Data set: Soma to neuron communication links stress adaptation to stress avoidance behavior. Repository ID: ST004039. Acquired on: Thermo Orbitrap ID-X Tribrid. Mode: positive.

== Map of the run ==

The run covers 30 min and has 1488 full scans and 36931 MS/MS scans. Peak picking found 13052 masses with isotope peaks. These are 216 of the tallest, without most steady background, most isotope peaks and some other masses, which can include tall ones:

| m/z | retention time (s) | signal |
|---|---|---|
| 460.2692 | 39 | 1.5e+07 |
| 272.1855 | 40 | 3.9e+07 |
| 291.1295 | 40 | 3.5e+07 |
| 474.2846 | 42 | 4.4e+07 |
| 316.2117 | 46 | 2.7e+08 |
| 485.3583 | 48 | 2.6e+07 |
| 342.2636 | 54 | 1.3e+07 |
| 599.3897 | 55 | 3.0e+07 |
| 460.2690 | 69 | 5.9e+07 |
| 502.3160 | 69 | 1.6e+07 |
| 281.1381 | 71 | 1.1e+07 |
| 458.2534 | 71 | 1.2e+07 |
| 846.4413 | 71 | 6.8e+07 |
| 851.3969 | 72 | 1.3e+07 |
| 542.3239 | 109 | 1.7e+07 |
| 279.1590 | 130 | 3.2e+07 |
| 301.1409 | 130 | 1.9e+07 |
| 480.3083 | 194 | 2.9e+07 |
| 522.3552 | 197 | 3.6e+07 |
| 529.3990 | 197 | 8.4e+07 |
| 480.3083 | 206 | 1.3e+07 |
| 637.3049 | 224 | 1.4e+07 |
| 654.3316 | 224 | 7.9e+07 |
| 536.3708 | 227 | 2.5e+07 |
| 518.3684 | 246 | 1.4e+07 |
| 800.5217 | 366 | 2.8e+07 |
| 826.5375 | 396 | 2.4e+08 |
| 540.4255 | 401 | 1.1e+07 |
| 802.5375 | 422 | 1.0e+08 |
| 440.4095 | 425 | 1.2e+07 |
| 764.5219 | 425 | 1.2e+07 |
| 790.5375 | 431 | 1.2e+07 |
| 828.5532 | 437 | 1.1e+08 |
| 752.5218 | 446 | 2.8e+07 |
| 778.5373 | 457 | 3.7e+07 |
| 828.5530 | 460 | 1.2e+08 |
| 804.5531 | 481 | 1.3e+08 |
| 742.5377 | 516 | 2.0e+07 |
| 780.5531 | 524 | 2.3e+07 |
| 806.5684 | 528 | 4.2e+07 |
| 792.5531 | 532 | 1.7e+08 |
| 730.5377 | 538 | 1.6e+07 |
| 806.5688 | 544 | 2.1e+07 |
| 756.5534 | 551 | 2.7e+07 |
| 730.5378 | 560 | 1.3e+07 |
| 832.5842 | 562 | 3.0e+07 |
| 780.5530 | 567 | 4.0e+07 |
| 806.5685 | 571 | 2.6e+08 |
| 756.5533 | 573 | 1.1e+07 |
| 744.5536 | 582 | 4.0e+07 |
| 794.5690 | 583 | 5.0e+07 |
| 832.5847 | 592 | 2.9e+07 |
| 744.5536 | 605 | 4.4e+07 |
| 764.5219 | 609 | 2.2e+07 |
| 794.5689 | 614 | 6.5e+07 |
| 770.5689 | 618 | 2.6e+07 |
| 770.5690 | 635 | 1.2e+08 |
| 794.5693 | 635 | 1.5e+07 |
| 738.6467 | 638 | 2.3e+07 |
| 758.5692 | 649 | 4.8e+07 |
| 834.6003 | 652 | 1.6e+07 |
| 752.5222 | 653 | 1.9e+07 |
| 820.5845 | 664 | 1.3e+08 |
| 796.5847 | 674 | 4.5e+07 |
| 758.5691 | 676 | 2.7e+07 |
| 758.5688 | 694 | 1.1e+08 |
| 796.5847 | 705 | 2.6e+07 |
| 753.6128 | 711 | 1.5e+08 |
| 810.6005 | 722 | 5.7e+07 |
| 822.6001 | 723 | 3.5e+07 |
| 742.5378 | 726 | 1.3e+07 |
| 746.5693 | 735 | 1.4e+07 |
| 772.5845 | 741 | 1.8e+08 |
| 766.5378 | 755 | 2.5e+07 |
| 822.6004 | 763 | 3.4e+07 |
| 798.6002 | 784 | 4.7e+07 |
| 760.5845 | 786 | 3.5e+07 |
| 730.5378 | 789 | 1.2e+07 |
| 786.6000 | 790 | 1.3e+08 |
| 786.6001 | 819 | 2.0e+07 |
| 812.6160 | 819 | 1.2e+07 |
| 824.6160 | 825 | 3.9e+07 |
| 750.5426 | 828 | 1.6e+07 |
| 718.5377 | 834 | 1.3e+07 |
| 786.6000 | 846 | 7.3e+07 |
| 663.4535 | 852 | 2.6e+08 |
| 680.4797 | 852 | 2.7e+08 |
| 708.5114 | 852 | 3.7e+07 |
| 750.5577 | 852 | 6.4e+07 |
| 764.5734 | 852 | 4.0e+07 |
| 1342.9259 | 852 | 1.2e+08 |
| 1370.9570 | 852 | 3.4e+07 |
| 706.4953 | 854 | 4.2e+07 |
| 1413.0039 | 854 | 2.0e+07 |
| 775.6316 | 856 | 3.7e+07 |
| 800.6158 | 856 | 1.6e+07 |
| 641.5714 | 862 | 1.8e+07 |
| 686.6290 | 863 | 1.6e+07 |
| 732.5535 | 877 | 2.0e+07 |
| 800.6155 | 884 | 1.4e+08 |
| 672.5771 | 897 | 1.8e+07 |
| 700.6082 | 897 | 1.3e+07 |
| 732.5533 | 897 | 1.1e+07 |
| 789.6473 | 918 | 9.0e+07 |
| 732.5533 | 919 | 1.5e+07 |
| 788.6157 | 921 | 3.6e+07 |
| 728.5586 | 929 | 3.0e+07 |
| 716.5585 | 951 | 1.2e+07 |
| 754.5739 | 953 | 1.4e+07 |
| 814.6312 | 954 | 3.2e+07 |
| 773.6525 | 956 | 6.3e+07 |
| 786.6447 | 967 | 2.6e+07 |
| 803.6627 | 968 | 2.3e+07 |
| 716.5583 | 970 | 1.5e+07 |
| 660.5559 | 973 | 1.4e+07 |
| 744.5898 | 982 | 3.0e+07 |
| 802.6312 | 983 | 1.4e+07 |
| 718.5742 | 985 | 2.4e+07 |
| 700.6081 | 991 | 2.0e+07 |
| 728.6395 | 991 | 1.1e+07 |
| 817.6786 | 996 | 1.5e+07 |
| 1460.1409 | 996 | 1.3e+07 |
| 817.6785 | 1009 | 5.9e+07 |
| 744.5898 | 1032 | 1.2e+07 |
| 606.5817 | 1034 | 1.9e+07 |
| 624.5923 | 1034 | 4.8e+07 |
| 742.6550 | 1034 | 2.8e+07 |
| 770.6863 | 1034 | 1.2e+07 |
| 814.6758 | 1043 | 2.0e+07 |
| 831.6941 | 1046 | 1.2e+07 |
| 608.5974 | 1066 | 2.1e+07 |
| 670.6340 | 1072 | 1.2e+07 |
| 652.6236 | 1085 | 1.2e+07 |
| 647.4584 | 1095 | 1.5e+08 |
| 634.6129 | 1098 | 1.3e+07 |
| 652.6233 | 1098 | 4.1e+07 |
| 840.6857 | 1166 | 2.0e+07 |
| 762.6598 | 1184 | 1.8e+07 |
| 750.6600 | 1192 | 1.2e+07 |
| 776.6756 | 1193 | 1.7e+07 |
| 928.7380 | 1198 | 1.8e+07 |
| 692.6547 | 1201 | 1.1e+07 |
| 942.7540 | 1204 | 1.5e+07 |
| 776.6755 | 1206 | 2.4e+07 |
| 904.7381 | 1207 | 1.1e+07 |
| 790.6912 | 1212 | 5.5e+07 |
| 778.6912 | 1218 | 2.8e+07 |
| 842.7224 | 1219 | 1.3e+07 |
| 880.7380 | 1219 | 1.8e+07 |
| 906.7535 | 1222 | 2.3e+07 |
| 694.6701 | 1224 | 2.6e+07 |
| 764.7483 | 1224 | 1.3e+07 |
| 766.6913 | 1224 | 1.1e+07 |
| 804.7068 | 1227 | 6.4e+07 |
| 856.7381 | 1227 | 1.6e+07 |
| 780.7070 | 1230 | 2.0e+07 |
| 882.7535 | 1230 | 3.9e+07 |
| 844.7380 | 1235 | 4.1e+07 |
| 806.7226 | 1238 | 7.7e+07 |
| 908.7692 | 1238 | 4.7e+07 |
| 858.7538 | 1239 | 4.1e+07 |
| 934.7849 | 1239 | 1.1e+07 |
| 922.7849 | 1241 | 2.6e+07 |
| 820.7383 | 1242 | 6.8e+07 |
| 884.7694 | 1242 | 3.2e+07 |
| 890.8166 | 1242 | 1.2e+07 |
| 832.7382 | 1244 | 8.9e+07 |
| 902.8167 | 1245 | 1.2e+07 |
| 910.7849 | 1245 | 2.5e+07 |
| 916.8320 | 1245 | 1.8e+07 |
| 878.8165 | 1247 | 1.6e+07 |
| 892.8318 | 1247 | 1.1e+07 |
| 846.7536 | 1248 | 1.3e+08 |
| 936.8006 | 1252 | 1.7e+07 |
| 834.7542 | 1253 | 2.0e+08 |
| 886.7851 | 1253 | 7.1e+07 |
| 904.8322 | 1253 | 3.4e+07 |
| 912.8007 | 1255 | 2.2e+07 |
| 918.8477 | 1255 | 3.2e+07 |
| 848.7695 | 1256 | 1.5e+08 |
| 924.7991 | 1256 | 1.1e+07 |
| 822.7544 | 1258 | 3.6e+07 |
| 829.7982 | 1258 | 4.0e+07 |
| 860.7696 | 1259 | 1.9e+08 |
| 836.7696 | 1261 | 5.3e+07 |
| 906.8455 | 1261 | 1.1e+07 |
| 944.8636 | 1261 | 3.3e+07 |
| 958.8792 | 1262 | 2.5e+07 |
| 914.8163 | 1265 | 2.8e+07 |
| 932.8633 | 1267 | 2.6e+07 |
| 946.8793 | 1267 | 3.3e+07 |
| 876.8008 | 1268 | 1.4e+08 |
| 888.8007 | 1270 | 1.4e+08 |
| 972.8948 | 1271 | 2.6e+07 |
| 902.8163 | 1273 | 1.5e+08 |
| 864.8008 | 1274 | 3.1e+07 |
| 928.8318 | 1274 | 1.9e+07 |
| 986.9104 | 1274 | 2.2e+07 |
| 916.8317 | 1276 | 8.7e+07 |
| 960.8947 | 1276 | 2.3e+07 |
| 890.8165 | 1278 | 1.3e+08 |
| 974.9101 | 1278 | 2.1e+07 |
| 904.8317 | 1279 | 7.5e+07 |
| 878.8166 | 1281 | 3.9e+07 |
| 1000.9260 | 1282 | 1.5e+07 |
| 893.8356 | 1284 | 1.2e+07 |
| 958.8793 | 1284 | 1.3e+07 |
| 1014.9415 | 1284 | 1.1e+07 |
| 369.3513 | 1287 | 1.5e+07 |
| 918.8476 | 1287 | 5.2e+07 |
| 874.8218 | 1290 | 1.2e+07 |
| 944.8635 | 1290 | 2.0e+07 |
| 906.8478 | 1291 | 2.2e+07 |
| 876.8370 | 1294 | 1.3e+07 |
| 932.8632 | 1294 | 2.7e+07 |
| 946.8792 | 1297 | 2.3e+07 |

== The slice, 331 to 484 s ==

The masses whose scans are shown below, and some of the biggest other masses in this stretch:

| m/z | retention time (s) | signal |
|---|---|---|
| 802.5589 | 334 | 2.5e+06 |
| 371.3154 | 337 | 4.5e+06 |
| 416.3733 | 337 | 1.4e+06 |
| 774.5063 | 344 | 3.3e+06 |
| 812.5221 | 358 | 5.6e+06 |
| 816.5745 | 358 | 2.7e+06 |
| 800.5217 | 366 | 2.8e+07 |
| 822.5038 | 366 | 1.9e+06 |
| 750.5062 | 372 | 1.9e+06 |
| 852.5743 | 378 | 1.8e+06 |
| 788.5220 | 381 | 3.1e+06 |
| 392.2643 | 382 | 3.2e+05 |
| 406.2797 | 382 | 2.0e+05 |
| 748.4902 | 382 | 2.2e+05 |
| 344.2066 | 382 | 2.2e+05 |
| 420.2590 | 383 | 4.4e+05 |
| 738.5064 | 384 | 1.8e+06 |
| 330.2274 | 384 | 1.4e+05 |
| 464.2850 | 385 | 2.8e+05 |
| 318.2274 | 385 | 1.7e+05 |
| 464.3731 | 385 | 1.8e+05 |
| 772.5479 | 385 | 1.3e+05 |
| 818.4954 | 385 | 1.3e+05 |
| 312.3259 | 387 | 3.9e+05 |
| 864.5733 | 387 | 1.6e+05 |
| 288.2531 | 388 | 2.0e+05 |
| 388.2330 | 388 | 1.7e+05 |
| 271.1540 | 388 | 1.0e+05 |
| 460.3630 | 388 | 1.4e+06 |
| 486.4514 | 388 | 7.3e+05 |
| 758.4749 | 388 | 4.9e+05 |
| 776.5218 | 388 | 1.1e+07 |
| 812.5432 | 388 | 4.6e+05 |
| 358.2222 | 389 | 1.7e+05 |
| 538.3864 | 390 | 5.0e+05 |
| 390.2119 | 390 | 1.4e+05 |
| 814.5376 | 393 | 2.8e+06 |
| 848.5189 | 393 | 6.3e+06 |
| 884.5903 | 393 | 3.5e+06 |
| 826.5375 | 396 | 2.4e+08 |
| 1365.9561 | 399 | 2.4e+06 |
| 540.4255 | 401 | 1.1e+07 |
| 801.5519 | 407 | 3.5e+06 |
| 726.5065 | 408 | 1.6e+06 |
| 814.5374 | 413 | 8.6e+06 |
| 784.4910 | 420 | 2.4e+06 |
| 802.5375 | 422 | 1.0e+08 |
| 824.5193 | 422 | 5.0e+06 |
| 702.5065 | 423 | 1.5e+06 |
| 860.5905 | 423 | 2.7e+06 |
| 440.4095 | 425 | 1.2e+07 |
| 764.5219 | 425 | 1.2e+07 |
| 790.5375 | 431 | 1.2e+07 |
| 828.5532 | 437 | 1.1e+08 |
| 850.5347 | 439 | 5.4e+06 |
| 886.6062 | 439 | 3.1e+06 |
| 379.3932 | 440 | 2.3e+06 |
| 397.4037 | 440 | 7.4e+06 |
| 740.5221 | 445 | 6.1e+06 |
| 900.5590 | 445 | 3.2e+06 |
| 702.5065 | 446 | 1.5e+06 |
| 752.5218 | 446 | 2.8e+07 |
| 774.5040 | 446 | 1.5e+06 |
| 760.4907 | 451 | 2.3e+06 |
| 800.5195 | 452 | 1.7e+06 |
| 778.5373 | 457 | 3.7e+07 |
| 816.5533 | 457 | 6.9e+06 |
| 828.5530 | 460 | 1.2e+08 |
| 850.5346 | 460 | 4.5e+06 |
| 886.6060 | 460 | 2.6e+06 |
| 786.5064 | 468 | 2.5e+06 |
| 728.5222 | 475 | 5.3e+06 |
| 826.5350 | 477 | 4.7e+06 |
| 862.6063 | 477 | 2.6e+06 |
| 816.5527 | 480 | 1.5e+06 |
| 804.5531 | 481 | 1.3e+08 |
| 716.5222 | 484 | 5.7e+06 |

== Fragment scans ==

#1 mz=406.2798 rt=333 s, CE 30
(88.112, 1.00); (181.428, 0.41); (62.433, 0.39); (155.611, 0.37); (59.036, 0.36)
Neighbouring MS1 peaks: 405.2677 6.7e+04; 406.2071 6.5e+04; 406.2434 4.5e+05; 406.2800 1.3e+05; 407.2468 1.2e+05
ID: Ion formula probably C20H40NO7+. Another ion of the same compound would help confirm this. (p = 0.80) The spectrum may be mixed.
Peaks: 88.112: C5H14N+

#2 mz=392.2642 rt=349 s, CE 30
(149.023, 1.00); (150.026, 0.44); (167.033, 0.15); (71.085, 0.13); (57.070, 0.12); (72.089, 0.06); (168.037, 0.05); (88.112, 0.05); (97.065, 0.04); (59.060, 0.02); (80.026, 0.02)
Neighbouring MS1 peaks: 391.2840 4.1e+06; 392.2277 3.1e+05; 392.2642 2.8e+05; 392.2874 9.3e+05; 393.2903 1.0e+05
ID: Ion formula probably C19H38NO7+. Another ion of the same compound would help confirm this. (p = 0.69) The spectrum may be mixed.
Peaks: 167.033: C8H7O4+ | 149.023: C8H5O3+ | 88.112: C5H14N+ | 71.085: C5H11+ | 57.070: C4H9+

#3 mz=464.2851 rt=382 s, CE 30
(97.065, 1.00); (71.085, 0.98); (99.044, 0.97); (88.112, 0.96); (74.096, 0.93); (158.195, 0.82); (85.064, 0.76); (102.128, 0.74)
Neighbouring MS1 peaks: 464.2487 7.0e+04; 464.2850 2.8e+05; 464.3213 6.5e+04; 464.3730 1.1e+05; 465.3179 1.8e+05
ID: Ion formula probably C22H42NO9+. Another ion of the same compound would help confirm this. (p = 0.63).
Peaks: 102.128: C6H16N+ | 99.044: C5H7O2+ | 97.065: C6H9O+ | 88.112: C5H14N+ | 85.064: C5H9O+ | 74.096: C4H12N+ | 71.085: C5H11+

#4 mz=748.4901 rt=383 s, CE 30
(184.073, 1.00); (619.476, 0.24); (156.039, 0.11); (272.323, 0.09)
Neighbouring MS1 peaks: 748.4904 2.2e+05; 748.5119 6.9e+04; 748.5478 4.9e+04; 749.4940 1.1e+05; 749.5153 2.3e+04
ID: Ion formula C40H72NNaO8P+; adduct and structure open. (p = 0.93) Class: Glycerophospholipids. Another ion of the same compound would help confirm this.

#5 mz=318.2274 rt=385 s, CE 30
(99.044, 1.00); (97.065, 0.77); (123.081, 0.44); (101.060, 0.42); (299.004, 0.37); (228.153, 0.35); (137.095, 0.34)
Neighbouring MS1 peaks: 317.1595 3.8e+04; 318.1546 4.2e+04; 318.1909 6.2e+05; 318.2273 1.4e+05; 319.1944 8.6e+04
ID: Ion formula probably C16H32NO5+. (p = 0.62) The spectrum may be mixed.
Peaks: 137.095: C9H13O+ | 123.081: C8H11O+ | 101.060: C5H9O2+ | 99.044: C5H7O2+ | 97.065: C6H9O+

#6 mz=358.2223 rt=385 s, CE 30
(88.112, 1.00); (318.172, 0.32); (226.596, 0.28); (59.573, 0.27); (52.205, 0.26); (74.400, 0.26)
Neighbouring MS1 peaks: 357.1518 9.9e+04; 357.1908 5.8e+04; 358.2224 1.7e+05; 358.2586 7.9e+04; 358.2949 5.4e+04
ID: Ion formula probably C18H32NO6+. Another ion of the same compound would help confirm this. Some main peaks are unassigned, so the spectrum may be mixed. The spectrum may be mixed.

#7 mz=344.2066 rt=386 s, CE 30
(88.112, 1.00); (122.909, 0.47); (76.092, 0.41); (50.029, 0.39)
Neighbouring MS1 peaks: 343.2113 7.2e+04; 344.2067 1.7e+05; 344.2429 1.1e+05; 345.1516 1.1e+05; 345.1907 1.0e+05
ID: Ion formula probably C17H30NO6+. Another ion of the same compound would help confirm this. Some main peaks are unassigned, so the spectrum may be mixed. The spectrum may be mixed.

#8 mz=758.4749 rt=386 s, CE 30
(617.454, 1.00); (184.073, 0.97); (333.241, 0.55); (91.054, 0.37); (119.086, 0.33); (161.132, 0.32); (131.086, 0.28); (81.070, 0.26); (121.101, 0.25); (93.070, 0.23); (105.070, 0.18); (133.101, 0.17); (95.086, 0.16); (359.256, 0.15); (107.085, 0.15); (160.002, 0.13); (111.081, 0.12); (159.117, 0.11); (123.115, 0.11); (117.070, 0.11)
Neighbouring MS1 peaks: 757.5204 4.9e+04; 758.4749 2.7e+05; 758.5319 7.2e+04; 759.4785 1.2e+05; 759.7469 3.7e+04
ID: Ion formula C43H69NO8P+; adduct and structure open. (p = 1.00).
Peaks: 184.073: C5H15NO4P+ | 161.132: C12H17+ | 159.117: C12H15+ | 133.101: C10H13+ | 131.086: C10H11+ | 121.101: C9H13+ | 119.086: C9H11+ | 117.070: C9H9+ | 111.081: C7H11O+ | 107.085: C8H11+ | 105.070: C8H9+ | 95.086: C7H11+ | 93.070: C7H9+ | 91.054: C7H7+ | 81.070: C6H9+

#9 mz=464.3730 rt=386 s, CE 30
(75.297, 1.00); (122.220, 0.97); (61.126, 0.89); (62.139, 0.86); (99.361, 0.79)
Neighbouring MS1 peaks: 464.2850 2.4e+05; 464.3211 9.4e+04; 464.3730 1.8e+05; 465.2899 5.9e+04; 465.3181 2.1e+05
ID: Ion formula probably C28H50NO4+. This scan alone may not settle the call. Some main peaks are unassigned, so the spectrum may be mixed. The spectrum may be mixed.

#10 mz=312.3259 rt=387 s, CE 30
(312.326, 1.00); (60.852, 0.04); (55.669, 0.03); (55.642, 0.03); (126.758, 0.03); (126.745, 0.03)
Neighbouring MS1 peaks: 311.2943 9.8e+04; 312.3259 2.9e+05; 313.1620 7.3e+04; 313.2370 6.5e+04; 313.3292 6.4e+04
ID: Ion formula probably C20H42NO+. This scan alone may not settle the call.

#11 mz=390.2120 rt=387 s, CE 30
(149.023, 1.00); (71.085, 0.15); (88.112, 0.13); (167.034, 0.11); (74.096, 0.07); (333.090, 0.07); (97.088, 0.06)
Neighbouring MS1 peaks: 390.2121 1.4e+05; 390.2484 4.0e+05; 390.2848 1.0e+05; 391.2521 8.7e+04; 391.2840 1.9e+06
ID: Ion formula probably C18H32NO8+. The call may need more than this one scan. (p = 0.68) The spectrum may be mixed.
Peaks: 167.034: C8H7O4+ | 149.023: C8H5O3+ | 71.085: C5H11+

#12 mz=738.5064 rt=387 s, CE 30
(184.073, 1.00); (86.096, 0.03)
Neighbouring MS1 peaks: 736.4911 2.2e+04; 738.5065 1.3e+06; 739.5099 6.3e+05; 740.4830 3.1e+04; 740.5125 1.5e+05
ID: Ion C41H73NO8P+, likely [M+H]+ of C41H72NO8P; structure open. (p = 0.99). Class: Glycerophospholipids.
Peaks: 184.073: C5H15NO4P+

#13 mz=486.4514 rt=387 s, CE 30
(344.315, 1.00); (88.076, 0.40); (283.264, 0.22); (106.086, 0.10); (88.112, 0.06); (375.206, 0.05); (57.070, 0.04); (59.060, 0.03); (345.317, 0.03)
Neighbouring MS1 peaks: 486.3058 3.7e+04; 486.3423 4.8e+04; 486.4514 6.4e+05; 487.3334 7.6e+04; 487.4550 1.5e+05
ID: Ion formula probably C29H60NO4+. (p = 0.51).
Peaks: 344.315: C20H42NO3+ | 283.264: C18H35O2+ | 106.086: C4H12NO2+ | 88.112: C5H14N+ | 88.076: C4H10NO+ | 57.070: C4H9+

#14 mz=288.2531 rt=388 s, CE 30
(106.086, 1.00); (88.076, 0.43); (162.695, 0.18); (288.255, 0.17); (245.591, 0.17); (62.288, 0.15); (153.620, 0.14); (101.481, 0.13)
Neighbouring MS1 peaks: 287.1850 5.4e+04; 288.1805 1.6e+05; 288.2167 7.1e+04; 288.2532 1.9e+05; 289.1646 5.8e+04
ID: Likely Lauryl diethanolamide, CCCCCCCCCCCC(=O)N(CCO)CCO or a close isomer (C16H33NO3, [M+H]+). (p = 0.71) The spectrum may be mixed.
Peaks: 288.255: precursor | 106.086: C4H12NO2+ | 88.076: C4H10NO+
Candidates for C16H33NO3 [M+H]+, with the chance of each: Lauryl diethanolamide, CCCCCCCCCCCC(=O)N(CCO)CCO: 0.44 | something else: 0.56

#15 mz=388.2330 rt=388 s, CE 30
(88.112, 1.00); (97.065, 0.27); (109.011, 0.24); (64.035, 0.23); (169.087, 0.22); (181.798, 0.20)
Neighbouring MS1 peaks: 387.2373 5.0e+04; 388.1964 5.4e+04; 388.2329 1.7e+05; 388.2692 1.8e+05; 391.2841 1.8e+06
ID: Ion formula probably C19H34NO7+. Another ion of the same compound would help confirm this. (p = 0.81) The spectrum may be mixed.
Peaks: 97.065: C6H9O+ | 88.112: C5H14N+

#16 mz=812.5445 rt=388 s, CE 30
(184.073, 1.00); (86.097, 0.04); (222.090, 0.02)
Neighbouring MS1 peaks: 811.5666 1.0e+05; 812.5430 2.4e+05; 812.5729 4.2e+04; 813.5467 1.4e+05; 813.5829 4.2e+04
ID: Ion formula C44H79NO10P+; adduct and structure open. (p = 0.95). Class: Glycerophospholipids. This scan alone may not settle the call.
Peaks: 184.073: C5H15NO4P+

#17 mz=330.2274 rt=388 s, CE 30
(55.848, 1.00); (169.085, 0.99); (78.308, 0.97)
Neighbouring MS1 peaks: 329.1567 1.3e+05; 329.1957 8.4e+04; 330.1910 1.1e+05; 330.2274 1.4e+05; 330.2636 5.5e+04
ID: Ion formula probably C17H32NO5+. This scan alone may not settle the call. The spectrum may be mixed.

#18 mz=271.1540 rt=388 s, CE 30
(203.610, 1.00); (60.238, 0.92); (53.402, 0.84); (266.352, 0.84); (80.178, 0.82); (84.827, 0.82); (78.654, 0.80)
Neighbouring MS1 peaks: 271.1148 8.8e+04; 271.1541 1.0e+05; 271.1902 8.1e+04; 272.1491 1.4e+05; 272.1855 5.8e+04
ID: Ion formula probably C14H23O5+. Another ion of the same compound would help confirm this. Some main peaks are unassigned, so the spectrum may be mixed. The spectrum may be mixed.

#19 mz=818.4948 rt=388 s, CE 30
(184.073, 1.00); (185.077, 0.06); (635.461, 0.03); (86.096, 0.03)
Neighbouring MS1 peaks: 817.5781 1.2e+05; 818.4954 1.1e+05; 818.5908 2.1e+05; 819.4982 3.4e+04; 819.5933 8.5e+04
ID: Tentatively the lipid PS 39:8 (C45H72NO10P, [M+H]+). (p = 0.61) The spectrum may be mixed.
Peaks: 184.073: C5H15NO4P+

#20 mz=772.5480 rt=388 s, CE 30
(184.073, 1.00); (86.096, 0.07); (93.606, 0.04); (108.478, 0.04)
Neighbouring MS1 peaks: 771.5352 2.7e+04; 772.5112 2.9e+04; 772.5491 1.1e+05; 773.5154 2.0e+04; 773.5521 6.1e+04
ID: Probably PC 34:3;O, C42H78NO9P, as [M+H]+. (p = 0.82).
Peaks: 184.073: C5H15NO4P+ | 86.096: C5H12N+

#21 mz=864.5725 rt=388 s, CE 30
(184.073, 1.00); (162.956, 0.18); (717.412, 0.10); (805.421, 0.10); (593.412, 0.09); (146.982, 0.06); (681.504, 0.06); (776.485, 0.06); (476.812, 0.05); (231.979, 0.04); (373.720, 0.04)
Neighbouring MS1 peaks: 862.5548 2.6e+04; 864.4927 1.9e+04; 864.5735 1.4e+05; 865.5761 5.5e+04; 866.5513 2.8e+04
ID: Ion formula probably C48H83NO10P+. This scan alone may not settle the call. (p = 0.70).
Peaks: 776.485: C43H71NO9P+ | 681.504: C36H74O9P+ | 184.073: C5H15NO4P+

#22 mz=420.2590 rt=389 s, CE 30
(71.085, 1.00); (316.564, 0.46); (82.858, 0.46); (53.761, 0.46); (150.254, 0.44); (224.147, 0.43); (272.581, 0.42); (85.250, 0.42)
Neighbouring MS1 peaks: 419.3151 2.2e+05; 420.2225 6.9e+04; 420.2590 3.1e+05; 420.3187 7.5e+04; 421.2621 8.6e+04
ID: Ion formula probably C20H38NO8+. This scan alone may not settle the call. Some main peaks are unassigned, so the spectrum may be mixed.

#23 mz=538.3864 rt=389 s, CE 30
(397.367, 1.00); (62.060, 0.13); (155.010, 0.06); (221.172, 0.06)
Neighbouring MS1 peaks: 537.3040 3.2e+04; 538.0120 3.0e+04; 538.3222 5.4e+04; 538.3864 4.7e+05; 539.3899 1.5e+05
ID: Tentatively the lipid LPE 22:0 (C27H56NO7P, [M+H]+). (p = 0.65).
Peaks: 397.367: C25H49O3+ | 155.010: C3H8O5P+ | 62.060: C2H8NO+

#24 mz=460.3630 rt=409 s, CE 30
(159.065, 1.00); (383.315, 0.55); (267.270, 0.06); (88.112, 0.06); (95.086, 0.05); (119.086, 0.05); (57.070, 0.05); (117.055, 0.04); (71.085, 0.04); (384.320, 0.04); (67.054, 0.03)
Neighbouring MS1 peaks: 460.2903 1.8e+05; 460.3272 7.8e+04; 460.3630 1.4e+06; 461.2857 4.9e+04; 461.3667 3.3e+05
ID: Ion formula C25H50NO6+; adduct and structure open. (p = 0.99). Class: Glycerolipids.
Peaks: 383.315: C23H43O4+ | 159.065: C7H11O4+ | 119.086: C9H11+ | 117.055: C5H9O3+ | 95.086: C7H11+ | 57.070: C4H9+

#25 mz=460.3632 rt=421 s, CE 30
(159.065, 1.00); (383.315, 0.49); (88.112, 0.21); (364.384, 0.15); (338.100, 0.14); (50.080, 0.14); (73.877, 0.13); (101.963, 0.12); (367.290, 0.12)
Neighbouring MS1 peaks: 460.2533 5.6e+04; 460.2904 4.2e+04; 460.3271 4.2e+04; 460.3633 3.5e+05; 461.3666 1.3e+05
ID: Ion formula C25H50NO6+; adduct and structure open. This scan alone may not settle the call. (p = 0.95).
Peaks: 383.315: C23H43O4+ | 159.065: C7H11O4+

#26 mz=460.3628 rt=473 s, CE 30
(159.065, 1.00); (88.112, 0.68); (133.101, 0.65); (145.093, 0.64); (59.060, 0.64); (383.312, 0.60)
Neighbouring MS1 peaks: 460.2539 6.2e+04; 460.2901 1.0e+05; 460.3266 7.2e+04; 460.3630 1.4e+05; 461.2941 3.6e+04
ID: Ion formula C25H50NO6+; adduct and structure open. (p = 0.97). Class: Glycerolipids.
Peaks: 159.065: C7H11O4+ | 133.101: C10H13+

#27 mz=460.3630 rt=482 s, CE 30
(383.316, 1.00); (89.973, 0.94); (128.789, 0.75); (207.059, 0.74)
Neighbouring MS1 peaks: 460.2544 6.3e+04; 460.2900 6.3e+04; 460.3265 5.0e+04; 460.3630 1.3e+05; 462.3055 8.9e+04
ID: Ion formula probably C25H50NO6+. The spectrum may be mixed.

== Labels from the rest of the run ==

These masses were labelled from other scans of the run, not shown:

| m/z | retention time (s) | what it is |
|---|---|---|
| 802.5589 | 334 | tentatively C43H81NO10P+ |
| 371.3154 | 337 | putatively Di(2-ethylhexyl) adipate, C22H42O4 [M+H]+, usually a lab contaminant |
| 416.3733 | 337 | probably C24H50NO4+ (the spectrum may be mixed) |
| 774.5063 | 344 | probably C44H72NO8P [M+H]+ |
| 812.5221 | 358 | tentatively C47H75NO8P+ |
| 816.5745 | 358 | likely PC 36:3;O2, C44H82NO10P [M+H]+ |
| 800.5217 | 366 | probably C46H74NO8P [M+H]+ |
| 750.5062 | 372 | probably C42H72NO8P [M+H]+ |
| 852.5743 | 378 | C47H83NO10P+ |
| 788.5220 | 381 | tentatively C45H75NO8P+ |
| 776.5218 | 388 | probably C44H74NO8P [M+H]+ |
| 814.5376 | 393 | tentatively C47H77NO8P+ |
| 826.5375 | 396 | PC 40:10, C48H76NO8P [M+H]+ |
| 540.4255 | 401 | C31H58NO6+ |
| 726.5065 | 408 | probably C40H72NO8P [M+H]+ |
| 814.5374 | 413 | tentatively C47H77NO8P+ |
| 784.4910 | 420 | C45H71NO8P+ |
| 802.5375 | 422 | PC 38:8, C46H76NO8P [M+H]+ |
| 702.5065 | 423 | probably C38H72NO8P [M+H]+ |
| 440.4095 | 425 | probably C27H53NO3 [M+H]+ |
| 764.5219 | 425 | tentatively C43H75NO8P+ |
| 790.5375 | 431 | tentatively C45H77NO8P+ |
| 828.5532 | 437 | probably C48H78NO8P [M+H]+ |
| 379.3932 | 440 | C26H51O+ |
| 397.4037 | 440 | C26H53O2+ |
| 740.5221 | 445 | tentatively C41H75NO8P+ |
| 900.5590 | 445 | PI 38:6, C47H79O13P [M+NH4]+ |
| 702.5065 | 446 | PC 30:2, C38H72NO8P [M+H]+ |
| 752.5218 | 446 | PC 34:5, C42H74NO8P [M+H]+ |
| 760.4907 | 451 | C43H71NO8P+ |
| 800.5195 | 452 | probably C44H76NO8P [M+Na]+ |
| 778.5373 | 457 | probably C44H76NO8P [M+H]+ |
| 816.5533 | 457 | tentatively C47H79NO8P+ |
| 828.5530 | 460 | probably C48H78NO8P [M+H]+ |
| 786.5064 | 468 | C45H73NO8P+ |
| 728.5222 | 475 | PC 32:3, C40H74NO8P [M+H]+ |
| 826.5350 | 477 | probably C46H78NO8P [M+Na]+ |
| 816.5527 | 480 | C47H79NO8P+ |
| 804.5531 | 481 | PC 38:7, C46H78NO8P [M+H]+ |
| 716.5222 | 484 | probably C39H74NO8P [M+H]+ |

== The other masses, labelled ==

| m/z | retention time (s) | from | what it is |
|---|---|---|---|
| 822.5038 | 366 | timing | probably [M+Na]+ of the molecule that gives 800.5217 (C46H74NO8P) |
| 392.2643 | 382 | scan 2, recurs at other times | tentatively C19H38NO7+ (the spectrum may be mixed) (perhaps background, or a peak's tail) |
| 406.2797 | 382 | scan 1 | tentatively C20H40NO7+ (the spectrum may be mixed) |
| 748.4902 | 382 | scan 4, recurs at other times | probably C40H72NNaO8P+ (perhaps background, or a peak's tail) |
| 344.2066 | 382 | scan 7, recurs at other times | tentatively C17H30NO6+ (the spectrum may be mixed) (perhaps background, or a peak's tail) |
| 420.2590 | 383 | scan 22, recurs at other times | tentatively C20H38NO8+ (the spectrum may be mixed) (perhaps background, or a peak's tail) |
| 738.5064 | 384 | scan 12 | probably C41H72NO8P [M+H]+ |
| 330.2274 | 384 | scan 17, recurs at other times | tentatively C17H32NO5+ (the spectrum may be mixed) (perhaps background, or a peak's tail) |
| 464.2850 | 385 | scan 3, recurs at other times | tentatively C22H42NO9+ (perhaps background, or a peak's tail) |
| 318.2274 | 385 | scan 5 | tentatively C16H32NO5+ (the spectrum may be mixed) |
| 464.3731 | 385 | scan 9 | tentatively C28H50NO4+ (the spectrum may be mixed) |
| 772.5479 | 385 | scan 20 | likely PC 34:3;O, C42H78NO9P [M+H]+ |
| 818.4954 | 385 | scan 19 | tentatively PS 39:8, C45H72NO10P [M+H]+ (the spectrum may be mixed) |
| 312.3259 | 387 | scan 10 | tentatively C20H42NO+ |
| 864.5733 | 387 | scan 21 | tentatively C48H83NO10P+ |
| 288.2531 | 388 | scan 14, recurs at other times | likely Lauryl diethanolamide or an isomer, C16H33NO3 [M+H]+ (the spectrum may be mixed), usually a lab contaminant (perhaps background, or a peak's tail) |
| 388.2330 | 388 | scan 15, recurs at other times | tentatively C19H34NO7+ (the spectrum may be mixed) (perhaps background, or a peak's tail) |
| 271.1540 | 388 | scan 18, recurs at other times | tentatively C14H23O5+ (the spectrum may be mixed) (perhaps background, or a peak's tail) |
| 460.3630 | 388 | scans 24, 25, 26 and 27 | C25H50NO6+ |
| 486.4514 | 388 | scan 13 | tentatively C29H60NO4+ |
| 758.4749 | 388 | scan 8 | C43H69NO8P+ |
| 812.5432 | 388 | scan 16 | probably C44H79NO10P+ |
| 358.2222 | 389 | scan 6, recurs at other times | tentatively C18H32NO6+ (the spectrum may be mixed) (perhaps background, or a peak's tail) |
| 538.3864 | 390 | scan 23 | tentatively LPE 22:0, C27H56NO7P [M+H]+ |
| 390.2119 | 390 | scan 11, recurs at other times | tentatively C18H32NO8+ (the spectrum may be mixed) (perhaps background, or a peak's tail) |
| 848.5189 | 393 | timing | probably [M+Na]+ of the molecule that gives 826.5375 (PC 40:10) |
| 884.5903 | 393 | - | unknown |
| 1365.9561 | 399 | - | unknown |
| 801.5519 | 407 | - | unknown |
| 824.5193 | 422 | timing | probably [M+Na]+ of the molecule that gives 802.5375 (PC 38:8) |
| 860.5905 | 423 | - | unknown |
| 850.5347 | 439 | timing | probably [M+Na]+ of the molecule that gives 828.5532 (C48H78NO8P) |
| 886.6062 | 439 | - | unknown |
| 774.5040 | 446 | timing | probably [M+Na]+ of the molecule that gives 752.5218 (PC 34:5) |
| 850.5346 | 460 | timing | probably [M+Na]+ of the molecule that gives 828.5530 (C48H78NO8P) |
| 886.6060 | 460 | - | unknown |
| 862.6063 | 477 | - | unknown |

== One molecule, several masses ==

- At 366 s, 2 masses probably come from one molecule, C46H74NO8P: 800.5217 [M+H]+ and 822.5038 [M+Na]+.
- At 396 s, 2 masses probably come from one molecule, PC 40:10 (C48H76NO8P): 826.5375 [M+H]+ and 848.5189 [M+Na]+.
- At 422 s, 2 masses probably come from one molecule, PC 38:8 (C46H76NO8P): 802.5375 [M+H]+ and 824.5193 [M+Na]+.
- At 437 s, 2 masses probably come from one molecule, C48H78NO8P: 828.5532 [M+H]+ and 850.5347 [M+Na]+.
- At 446 s, 2 masses probably come from one molecule, PC 34:5 (C42H74NO8P): 752.5218 [M+H]+ and 774.5040 [M+Na]+.
- At 460 s, 2 masses probably come from one molecule, C48H78NO8P: 828.5530 [M+H]+ and 850.5346 [M+Na]+.